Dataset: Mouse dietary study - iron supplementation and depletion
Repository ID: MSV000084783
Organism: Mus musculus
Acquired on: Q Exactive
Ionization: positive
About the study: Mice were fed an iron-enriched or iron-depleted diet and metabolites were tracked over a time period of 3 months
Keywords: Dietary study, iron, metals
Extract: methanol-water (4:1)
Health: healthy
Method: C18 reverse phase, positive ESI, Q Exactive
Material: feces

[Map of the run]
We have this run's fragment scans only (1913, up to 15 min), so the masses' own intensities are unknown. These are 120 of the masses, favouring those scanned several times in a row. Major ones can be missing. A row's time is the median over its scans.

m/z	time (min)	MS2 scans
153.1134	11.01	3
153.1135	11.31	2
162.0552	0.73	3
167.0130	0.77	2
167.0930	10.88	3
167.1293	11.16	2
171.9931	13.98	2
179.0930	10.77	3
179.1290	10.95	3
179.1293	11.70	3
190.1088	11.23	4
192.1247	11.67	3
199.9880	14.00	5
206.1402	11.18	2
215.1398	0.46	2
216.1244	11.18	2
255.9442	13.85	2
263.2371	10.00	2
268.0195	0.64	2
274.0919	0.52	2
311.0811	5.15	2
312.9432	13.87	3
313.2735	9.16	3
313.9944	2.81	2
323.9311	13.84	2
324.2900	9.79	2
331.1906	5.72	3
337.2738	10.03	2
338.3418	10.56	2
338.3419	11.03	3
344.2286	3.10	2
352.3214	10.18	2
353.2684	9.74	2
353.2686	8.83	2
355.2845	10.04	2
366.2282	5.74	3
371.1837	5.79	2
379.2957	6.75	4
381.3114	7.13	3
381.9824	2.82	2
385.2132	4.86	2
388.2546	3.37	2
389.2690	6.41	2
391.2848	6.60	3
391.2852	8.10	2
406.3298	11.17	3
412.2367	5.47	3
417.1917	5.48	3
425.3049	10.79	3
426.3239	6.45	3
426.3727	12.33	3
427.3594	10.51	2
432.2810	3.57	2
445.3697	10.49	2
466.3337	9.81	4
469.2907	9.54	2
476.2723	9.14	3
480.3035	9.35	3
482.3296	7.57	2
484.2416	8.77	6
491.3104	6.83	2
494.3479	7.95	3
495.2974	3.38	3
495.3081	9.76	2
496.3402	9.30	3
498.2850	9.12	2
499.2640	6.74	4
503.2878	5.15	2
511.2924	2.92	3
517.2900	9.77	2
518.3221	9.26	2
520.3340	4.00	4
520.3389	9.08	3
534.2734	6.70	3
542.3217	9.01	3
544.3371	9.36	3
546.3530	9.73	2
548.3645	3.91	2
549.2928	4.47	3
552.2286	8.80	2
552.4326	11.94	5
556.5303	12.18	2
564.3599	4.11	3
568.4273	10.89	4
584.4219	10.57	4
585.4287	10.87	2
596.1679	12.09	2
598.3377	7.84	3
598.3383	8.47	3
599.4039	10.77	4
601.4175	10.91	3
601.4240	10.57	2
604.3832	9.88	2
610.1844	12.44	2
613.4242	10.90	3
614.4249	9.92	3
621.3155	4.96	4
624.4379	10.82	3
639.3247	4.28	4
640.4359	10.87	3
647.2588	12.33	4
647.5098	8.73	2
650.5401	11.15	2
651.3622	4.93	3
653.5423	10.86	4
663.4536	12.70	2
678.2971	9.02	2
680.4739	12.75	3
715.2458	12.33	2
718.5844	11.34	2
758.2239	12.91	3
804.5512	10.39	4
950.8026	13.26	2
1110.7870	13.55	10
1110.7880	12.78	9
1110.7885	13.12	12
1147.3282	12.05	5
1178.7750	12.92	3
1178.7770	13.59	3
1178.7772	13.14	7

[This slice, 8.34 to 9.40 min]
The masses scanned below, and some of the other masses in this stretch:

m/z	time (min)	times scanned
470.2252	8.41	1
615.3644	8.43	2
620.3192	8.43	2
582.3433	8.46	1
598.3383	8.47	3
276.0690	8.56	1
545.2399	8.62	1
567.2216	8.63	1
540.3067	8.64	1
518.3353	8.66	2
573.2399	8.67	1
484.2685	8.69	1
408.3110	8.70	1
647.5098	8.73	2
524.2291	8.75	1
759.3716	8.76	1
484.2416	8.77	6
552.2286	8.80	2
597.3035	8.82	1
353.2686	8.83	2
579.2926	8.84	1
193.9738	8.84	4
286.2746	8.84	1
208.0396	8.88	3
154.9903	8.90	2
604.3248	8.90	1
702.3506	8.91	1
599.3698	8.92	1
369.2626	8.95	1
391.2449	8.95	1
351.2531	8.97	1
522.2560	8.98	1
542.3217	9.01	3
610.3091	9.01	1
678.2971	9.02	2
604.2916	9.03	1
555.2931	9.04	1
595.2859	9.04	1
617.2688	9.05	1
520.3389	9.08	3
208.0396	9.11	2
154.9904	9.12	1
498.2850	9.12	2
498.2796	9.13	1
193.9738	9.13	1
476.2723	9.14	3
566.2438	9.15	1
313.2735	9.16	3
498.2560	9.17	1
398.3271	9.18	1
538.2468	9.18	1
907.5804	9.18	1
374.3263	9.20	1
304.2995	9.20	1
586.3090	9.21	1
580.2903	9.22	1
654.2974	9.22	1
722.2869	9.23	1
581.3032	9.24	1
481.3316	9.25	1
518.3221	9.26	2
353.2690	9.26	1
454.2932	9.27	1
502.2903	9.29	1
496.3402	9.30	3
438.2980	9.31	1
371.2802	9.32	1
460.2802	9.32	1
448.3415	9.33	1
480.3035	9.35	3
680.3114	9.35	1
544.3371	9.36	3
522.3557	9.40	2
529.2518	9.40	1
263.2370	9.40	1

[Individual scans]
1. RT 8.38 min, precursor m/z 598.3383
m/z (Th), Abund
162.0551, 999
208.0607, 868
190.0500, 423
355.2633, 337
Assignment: Candidate ion formulas, none certain: C34H48NO8+, score 0.78. Under C34H48NO8+: fragments: 355.2633 C24H35O2+, 208.0607 C10H10NO4+, 190.0500 C10H8NO3+, 162.0551 C9H8NO2+. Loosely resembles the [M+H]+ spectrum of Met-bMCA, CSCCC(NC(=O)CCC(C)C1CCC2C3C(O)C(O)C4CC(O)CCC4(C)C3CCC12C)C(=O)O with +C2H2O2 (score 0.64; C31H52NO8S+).

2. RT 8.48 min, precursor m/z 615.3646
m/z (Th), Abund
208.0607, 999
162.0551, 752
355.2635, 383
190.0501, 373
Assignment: Best ion formula, uncertain: C34H51N2O8+. Confidence 0.65. Likely class: Steroids and steroid derivatives.
Peak assignments: 162.0551 C9H8NO2+; 190.0501 C10H8NO3+; 208.0607 C10H10NO4+; 355.2635 C24H35O2+

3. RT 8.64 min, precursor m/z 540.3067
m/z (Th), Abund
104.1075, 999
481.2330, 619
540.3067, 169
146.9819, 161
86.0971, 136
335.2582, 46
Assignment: Likely formula C26H48NO7P ([M+Na]+, ion C26H48NNaO7P+). Confidence 0.99.
Peak assignments: 86.0971 C5H12N+; 104.1075 C5H14NO+; 146.9819 C2H5NaO4P+; 335.2582 C21H35O3+; 481.2330 C23H39NaO7P+ (loss of C3H9N); 540.3067 C26H48NNaO7P+ (precursor)

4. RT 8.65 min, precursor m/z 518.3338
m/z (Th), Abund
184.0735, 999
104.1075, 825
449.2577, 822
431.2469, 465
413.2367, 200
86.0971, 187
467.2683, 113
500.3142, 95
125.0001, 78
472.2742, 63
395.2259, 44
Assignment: Small ions: 104.1075 C5H14NO+, 86.0971 C5H12N+. Possible markers: 104.1075 (choline).

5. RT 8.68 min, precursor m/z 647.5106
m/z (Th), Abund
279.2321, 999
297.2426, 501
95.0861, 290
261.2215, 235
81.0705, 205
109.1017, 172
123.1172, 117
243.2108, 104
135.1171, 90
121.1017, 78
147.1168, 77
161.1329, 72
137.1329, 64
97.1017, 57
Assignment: Candidate ion formulas, none certain: C36H71O9+, score 0.58. If right, neutral C36H70O9, [M+H]+. Under C36H71O9+: assigned product ions: 297.2426 C18H33O3+, 279.2321 C18H31O2+, 261.2215 C18H29O+, 243.2108 C18H27+, 161.1329 C12H17+, 147.1168 C11H15+, 137.1329 C10H17+, 135.1171 C10H15+, 123.1172 C9H15+, 121.1017 C9H13+, 109.1017 C8H13+, 97.1017 C7H13+, 95.0861 C7H11+, 81.0705 C6H9+.

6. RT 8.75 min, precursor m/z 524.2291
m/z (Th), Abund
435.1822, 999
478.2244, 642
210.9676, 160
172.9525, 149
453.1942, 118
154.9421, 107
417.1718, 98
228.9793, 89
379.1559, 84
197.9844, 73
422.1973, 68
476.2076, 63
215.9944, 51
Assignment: Losses from the precursor: CH2O2 to 478.2244. Candidate ion formulas, none certain: C24H39NNaO8S+, score 0.31.

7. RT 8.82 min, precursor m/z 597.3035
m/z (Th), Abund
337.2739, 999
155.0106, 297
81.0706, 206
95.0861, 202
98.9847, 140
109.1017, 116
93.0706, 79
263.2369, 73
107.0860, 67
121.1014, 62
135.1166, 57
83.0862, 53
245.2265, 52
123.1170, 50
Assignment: Tentatively the lipid LPI 18:2 (C27H49O12P, [M+H]+). Confidence 0.65.
Peak assignments: 81.0706 C6H9+; 83.0862 C6H11+; 93.0706 C7H9+; 95.0861 C7H11+; 98.9847 H4O4P+; 107.0860 C8H11+; 109.1017 C8H13+; 121.1014 C9H13+; 123.1170 C9H15+; 135.1166 C10H15+; 155.0106 C3H8O5P+; 245.2265 C18H29+; 263.2369 C18H31O+; 337.2739 C21H37O3+

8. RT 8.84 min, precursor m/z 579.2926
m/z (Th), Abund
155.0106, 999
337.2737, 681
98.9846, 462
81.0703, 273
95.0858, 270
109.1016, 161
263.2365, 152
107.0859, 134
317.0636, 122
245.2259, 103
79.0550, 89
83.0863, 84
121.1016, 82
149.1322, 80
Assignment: Comes out with scan 7, and the two masses fit one molecule, C27H49O12P, as [M+H]+ there and [M+H-H2O]+ here. That would make the ion C27H48O11P+.
Peak assignments: 79.0550 C6H7+; 81.0703 C6H9+; 83.0863 C6H11+; 95.0858 C7H11+; 98.9846 H4O4P+; 107.0859 C8H11+; 109.1016 C8H13+; 121.1016 C9H13+; 149.1322 C11H17+; 155.0106 C3H8O5P+; 317.0636 C9H18O10P+; 337.2737 C21H37O3+

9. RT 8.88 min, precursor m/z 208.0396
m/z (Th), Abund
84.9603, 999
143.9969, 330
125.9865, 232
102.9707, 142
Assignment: Probably not a sample metabolite as such: calcium adduct ion, CaC7H10N3O2+. Confidence 0.80.

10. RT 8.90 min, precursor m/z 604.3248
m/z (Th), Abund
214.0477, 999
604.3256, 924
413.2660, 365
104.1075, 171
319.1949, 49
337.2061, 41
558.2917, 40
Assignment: Likely formula C34H47NO7 ([M+Na]+, ion C34H47NNaO7+). Confidence 0.81.
Possible structures for C34H47NO7 [M+Na]+ (probability): 0.17 CC(CCC(=O)O)C1CCC2C3C(O)CC4CC(OC(=O)CC5C(=O)Nc6ccccc65)CCC4(C)C3CC(O)C12C (in silico); 0.83 something else
Peak assignments: 104.1075 C5H14NO+; 214.0477 C10H9NNaO3+; 413.2660 C24H38NaO4+; 604.3256 C34H47NNaO7+ (precursor)

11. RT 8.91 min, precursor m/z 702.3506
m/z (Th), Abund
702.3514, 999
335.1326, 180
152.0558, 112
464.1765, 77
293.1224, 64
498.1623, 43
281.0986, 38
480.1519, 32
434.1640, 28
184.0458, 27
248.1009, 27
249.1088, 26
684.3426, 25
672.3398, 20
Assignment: Likely formula C33H53N5O8S ([M+Na]+, ion C33H53N5NaO8S+). Confidence 0.75.
Peak assignments: 152.0558 C4H10NO5+; 184.0458 C4H10NO7+; 248.1009 C10H15N3NaO3+; 249.1088 C9H17N2O6+; 434.1640 C22H28NO6S+; 480.1519 C18H27N5NaO7S+; 672.3398 C32H51N5NaO7S+ (loss of CH2O); 684.3426 C33H51N5NaO7S+ (loss of H2O); 702.3514 C33H53N5NaO8S+ (precursor)

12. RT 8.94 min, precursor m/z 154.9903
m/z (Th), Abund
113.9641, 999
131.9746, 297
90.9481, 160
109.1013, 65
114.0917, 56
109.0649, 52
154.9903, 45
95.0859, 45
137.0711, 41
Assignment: Probably not a sample metabolite as such: iron adduct ion, FeC4H7N2O+. Confidence 0.92.

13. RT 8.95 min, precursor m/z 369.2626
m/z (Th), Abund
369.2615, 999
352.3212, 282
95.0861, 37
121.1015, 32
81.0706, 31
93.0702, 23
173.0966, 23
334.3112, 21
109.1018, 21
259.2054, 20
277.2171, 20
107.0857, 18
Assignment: Small ions: 121.1015 C9H13+, 109.1018 C8H13+, 107.0857 C8H11+, 95.0861 C7H11+, 93.0702 C7H9+, 81.0706 C6H9+.

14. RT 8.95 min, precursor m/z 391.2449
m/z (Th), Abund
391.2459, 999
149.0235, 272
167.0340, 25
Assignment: Best ion formula, uncertain: C21H36NaO5+. Confidence 0.53.
Possible structures for C21H36O5 [M+Na]+ (probability): 0.13 CCCCCCCc1ccc(OCCOCCOCCOCCO)cc1 (in silico); 0.87 something else
Peak assignments: 149.0235 C8H5O3+; 167.0340 C8H7O4+; 391.2459 C21H36NaO5+ (precursor)

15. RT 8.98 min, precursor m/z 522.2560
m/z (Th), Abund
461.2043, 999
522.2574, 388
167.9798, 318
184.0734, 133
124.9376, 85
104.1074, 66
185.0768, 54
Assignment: Best ion formula, uncertain: C23H40NO12+. This spectrum alone may not be enough to confirm it. Confidence 0.60.
Peak assignments: 461.2043 C21H33O11+ (loss of C2H7NO); 522.2574 C23H40NO12+ (precursor)

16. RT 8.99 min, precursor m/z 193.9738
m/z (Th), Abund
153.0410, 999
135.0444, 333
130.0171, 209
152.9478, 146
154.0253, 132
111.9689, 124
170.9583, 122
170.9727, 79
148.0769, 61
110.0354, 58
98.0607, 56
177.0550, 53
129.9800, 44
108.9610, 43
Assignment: No confident match or formula.

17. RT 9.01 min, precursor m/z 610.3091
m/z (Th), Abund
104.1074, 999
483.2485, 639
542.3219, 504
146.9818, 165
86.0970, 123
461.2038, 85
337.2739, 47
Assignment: Small ions: 104.1074 C5H14NO+, 86.0970 C5H12N+. Possible markers: 104.1074 (choline).

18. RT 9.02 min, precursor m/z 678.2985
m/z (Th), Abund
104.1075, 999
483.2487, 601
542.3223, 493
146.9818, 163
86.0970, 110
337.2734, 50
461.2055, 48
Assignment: Small ions: 104.1075 C5H14NO+, 86.0970 C5H12N+. Possible markers: 104.1075 (choline).

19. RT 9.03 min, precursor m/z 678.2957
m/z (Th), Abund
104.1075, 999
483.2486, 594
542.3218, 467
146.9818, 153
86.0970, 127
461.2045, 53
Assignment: Small ions: 104.1075 C5H14NO+, 86.0970 C5H12N+. Possible markers: 104.1075 (choline).

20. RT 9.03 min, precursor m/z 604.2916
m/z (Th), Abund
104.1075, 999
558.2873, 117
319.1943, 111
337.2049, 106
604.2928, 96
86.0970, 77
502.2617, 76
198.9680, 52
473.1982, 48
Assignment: Losses from the precursor: CH2O2 to 558.2873. Small ions: 104.1075 C5H14NO+, 86.0970 C5H12N+. Possible markers: 104.1075 (choline).

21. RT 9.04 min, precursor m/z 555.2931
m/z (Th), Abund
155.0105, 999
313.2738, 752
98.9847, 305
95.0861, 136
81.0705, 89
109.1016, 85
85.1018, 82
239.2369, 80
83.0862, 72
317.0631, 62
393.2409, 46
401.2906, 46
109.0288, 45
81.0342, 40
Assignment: Likely the lipid LPI 16:0 (C25H49O12P, [M+H-H2O]+). Confidence 0.83.
Peak assignments: 81.0342 C5H5O+; 81.0705 C6H9+; 83.0862 C6H11+; 85.1018 C6H13+; 95.0861 C7H11+; 98.9847 H4O4P+; 109.0288 C6H5O2+; 109.1016 C8H13+; 155.0105 C3H8O5P+; 239.2369 C16H31O+; 313.2738 C19H37O3+; 317.0631 C9H18O10P+; 393.2409 C19H38O6P+; 401.2906 C22H41O6+

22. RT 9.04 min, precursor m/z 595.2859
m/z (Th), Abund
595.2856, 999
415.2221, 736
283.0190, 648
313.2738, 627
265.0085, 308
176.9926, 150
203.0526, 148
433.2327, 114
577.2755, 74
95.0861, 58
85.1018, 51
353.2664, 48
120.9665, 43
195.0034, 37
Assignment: Likely the lipid LPI 16:0 (C25H49O12P, [M+Na]+). Confidence 0.84.
Peak assignments: 85.1018 C6H13+; 95.0861 C7H11+; 176.9926 C3H7NaO5P+; 195.0034 C3H9NaO6P+; 203.0526 C6H12NaO6+; 265.0085 C6H11NaO8P+; 283.0190 C6H13NaO9P+; 313.2738 C19H37O3+; 353.2664 C19H38NaO4+; 415.2221 C19H37NaO6P+; 433.2327 C19H39NaO7P+; 577.2755 C25H47NaO11P+ (loss of H2O); 595.2856 C25H49NaO12P+ (precursor)

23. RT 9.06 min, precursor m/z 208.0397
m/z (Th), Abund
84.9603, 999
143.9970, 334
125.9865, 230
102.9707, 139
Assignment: Probably not a sample metabolite as such: calcium adduct ion, CaC7H10N3O2+. Confidence 0.80.

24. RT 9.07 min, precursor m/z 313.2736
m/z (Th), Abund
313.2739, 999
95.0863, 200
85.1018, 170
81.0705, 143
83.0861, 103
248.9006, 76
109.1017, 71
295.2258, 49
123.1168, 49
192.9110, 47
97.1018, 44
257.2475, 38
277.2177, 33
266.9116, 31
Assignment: Likely the lipid MG 16:0 (C19H38O4, [M+H-H2O]+). Confidence 0.71.
Peak assignments: 81.0705 C6H9+; 83.0861 C6H11+; 85.1018 C6H13+; 95.0863 C7H11+; 97.1018 C7H13+; 109.1017 C8H13+; 123.1168 C9H15+; 257.2475 C16H33O2+ (loss of C3H4O); 313.2739 C19H37O3+ (precursor)

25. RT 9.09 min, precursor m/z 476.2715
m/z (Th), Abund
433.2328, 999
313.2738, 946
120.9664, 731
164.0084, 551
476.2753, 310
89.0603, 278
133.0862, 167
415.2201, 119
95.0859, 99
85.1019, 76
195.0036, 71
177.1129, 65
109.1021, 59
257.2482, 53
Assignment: Best ion formula, uncertain: C20H38N5O8+. This spectrum alone may not be enough to confirm it.

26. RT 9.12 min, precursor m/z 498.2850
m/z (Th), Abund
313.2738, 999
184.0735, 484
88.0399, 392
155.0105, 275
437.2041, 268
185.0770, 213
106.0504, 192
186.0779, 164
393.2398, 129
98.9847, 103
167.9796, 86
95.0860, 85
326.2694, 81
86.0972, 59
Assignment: Tentatively the lipid LPS 16:0 (C22H44NO9P, [M+H]+). Confidence 0.54.
Peak assignments: 86.0972 C5H12N+; 88.0399 C3H6NO2+; 95.0860 C7H11+; 98.9847 H4O4P+; 106.0504 C3H8NO3+; 155.0105 C3H8O5P+; 184.0735 C5H15NO4P+; 313.2738 C19H37O3+; 326.2694 C19H36NO3+; 393.2398 C19H38O6P+

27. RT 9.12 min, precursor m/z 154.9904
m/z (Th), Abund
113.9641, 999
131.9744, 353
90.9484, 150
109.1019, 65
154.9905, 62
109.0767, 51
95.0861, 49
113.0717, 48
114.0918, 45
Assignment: Probably not a sample metabolite as such: iron adduct ion, FeC4H7N2O+. Confidence 0.92.

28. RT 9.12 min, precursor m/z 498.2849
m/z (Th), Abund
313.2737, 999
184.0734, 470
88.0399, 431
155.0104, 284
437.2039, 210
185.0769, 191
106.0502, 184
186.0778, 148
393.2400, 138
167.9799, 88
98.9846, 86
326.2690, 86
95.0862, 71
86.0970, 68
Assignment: Tentatively the lipid LPS 16:0 (C22H44NO9P, [M+H]+). Confidence 0.54.
Peak assignments: 86.0970 C5H12N+; 88.0399 C3H6NO2+; 95.0862 C7H11+; 98.9846 H4O4P+; 106.0502 C3H8NO3+; 155.0104 C3H8O5P+; 184.0734 C5H15NO4P+; 313.2737 C19H37O3+; 326.2690 C19H36NO3+; 393.2400 C19H38O6P+

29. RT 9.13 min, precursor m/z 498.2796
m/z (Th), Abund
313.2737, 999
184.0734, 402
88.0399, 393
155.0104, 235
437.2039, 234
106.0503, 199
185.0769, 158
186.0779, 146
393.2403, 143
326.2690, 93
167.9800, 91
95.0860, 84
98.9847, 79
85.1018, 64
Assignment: Small ions: 106.0503 C3H8NO3+, 95.0860 C7H11+, 88.0399 C3H6NO2+, 85.1018 C6H13+.

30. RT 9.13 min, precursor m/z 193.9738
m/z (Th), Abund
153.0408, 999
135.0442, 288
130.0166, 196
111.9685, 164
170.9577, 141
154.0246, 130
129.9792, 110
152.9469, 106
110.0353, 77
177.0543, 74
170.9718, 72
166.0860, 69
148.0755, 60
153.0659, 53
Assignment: No annotation.

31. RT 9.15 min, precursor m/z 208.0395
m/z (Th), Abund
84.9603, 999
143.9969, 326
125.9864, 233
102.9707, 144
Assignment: Probably not a sample metabolite as such: calcium adduct ion, CaC7H10N3O2+. Confidence 0.80.

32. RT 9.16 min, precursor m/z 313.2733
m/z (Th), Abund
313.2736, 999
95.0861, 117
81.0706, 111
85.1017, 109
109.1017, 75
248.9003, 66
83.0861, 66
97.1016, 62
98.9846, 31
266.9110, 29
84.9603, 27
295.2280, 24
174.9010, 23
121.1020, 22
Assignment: Likely the lipid MG 16:0 (C19H38O4, [M+H-H2O]+). Confidence 0.70.
Peak assignments: 81.0706 C6H9+; 83.0861 C6H11+; 85.1017 C6H13+; 95.0861 C7H11+; 97.1016 C7H13+; 109.1017 C8H13+; 121.1020 C9H13+; 313.2736 C19H37O3+ (precursor)

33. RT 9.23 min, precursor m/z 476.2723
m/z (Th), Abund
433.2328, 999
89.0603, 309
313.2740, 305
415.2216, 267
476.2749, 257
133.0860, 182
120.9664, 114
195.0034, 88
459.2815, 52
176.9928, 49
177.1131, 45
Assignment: Tentatively the lipid LPE 16:0 (C21H44NO7P, [M+Na]+). Confidence 0.58.
Peak assignments: 89.0603 C4H9O2+; 133.0860 C6H13O3+; 176.9928 C3H7NaO5P+; 177.1131 C8H17O4+; 195.0034 C3H9NaO6P+; 313.2740 C19H37O3+; 415.2216 C19H37NaO6P+ (loss of C2H7NO); 433.2328 C19H39NaO7P+ (loss of C2H5N); 476.2749 C21H44NNaO7P+ (precursor)

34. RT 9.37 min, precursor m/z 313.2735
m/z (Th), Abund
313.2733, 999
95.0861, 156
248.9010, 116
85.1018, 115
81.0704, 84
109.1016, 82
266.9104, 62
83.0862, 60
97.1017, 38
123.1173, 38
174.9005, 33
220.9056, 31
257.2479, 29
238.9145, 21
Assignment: Likely the lipid MG 16:0 (C19H38O4, [M+H-H2O]+). Confidence 0.71.
Peak assignments: 81.0704 C6H9+; 83.0862 C6H11+; 85.1018 C6H13+; 95.0861 C7H11+; 97.1017 C7H13+; 109.1016 C8H13+; 123.1173 C9H15+; 257.2479 C16H33O2+ (loss of C3H4O); 313.2733 C19H37O3+ (precursor)

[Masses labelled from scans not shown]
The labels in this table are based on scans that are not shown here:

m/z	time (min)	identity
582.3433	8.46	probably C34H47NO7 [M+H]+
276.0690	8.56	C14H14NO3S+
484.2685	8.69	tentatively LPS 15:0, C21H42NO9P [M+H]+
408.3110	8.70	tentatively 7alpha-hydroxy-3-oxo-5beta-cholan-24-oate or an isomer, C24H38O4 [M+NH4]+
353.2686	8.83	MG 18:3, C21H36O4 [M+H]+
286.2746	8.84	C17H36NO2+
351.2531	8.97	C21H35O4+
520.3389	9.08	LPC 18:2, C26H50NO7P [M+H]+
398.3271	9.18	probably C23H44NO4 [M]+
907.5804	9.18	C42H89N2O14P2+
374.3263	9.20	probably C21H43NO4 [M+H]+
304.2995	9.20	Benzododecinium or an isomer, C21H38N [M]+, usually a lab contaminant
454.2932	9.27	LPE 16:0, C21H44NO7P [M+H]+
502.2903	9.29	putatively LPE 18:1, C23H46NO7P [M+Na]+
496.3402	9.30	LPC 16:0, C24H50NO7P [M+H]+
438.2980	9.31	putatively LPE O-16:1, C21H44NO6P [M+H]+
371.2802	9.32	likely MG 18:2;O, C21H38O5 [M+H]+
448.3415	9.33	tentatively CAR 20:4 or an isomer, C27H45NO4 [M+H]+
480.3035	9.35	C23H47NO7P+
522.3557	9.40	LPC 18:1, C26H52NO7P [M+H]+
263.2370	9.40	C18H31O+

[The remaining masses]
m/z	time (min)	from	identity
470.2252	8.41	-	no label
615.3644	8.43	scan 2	tentatively C34H51N2O8+
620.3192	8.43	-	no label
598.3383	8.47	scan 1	no label
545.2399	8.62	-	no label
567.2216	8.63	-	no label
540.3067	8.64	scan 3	probably C26H48NO7P [M+Na]+
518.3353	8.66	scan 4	no label
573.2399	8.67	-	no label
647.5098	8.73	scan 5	no label
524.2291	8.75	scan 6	no label
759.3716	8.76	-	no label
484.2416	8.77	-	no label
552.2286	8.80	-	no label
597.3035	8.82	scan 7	tentatively LPI 18:2, C27H49O12P [M+H]+
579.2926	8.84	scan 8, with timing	probably [M+H-H2O]+ of the molecule that gives 597.3035 (tentatively LPI 18:2)
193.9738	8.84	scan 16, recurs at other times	no label (perhaps background, or a peak's tail)
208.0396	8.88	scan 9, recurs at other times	probably a calcium adduct ion (perhaps background, or a peak's tail)
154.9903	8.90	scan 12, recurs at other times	probably an iron adduct ion (perhaps background, or a peak's tail)
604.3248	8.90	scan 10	probably C34H47NO7 [M+Na]+
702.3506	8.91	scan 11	probably C33H53N5O8S [M+Na]+
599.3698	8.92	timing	probably [M+NH4]+ of the molecule that gives 604.3248 (C34H47NO7)
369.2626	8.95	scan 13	no label
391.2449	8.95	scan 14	tentatively C21H36NaO5+
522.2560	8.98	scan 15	tentatively C23H40NO12+
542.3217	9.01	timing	probably [M+Na]+ of the molecule that gives 520.3389 (LPC 18:2)
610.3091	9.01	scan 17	no label
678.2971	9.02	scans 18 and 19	no label
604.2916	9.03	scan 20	no label
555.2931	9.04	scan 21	likely LPI 16:0, C25H49O12P [M+H-H2O]+
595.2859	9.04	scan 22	likely LPI 16:0, C25H49O12P [M+Na]+
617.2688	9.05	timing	probably [M+2Na-H]+ of the molecule that gives 595.2859 (likely LPI 16:0)
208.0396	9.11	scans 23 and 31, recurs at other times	probably a calcium adduct ion (perhaps background, or a peak's tail)
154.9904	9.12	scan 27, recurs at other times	probably an iron adduct ion (perhaps background, or a peak's tail)
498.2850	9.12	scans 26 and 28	tentatively LPS 16:0, C22H44NO9P [M+H]+
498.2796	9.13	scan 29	no label
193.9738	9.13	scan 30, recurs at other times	no label (perhaps background, or a peak's tail)
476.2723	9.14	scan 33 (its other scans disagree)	tentatively LPE 16:0, C21H44NO7P [M+Na]+
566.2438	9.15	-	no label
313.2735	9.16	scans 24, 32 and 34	likely MG 16:0, C19H38O4 [M+H-H2O]+
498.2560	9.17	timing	probably [M+2Na-H]+ of the molecule that gives 476.2723 (tentatively LPE 16:0)
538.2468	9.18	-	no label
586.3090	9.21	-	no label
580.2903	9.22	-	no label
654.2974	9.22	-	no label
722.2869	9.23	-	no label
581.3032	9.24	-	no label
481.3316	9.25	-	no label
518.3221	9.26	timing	probably [M+Na]+ of the molecule that gives 496.3402 (LPC 16:0)
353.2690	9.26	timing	probably [M+H-H2O]+ of the molecule that gives 371.2802 (likely MG 18:2;O)
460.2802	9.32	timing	probably [M+Na]+ of the molecule that gives 438.2980 (putatively LPE O-16:1)
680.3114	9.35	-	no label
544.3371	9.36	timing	probably [M+Na]+ of the molecule that gives 522.3557 (LPC 18:1)
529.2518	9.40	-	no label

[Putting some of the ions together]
- At 8.82 min, 2 masses probably come from one molecule, tentatively LPI 18:2 (C27H49O12P): 597.3035 [M+H]+ and 579.2926 [M+H-H2O]+.
- At 8.90 min, 2 masses probably come from one molecule, C34H47NO7: 604.3248 [M+Na]+ and 599.3698 [M+NH4]+.
- At 9.04 min, 2 masses probably come from one molecule, likely LPI 16:0 (C25H49O12P): 595.2859 [M+Na]+ and 617.2688 [M+2Na-H]+.
- At 9.08 min, 2 masses probably come from one molecule, LPC 18:2 (C26H50NO7P): 520.3389 [M+H]+ and 542.3217 [M+Na]+.
- At 9.14 min, 2 masses probably come from one molecule, tentatively LPE 16:0 (C21H44NO7P): 476.2723 [M+Na]+ and 498.2560 [M+2Na-H]+.
- At 9.30 min, 2 masses probably come from one molecule, LPC 16:0 (C24H50NO7P): 496.3402 [M+H]+ and 518.3221 [M+Na]+.
- At 9.31 min, 2 masses probably come from one molecule, putatively LPE O-16:1 (C21H44NO6P): 438.2980 [M+H]+ and 460.2802 [M+Na]+.
- At 9.32 min, 2 masses probably come from one molecule, likely MG 18:2;O (C21H38O5): 371.2802 [M+H]+ and 353.2690 [M+H-H2O]+.
- At 9.40 min, 2 masses probably come from one molecule, LPC 18:1 (C26H52NO7P): 522.3557 [M+H]+ and 544.3371 [M+Na]+.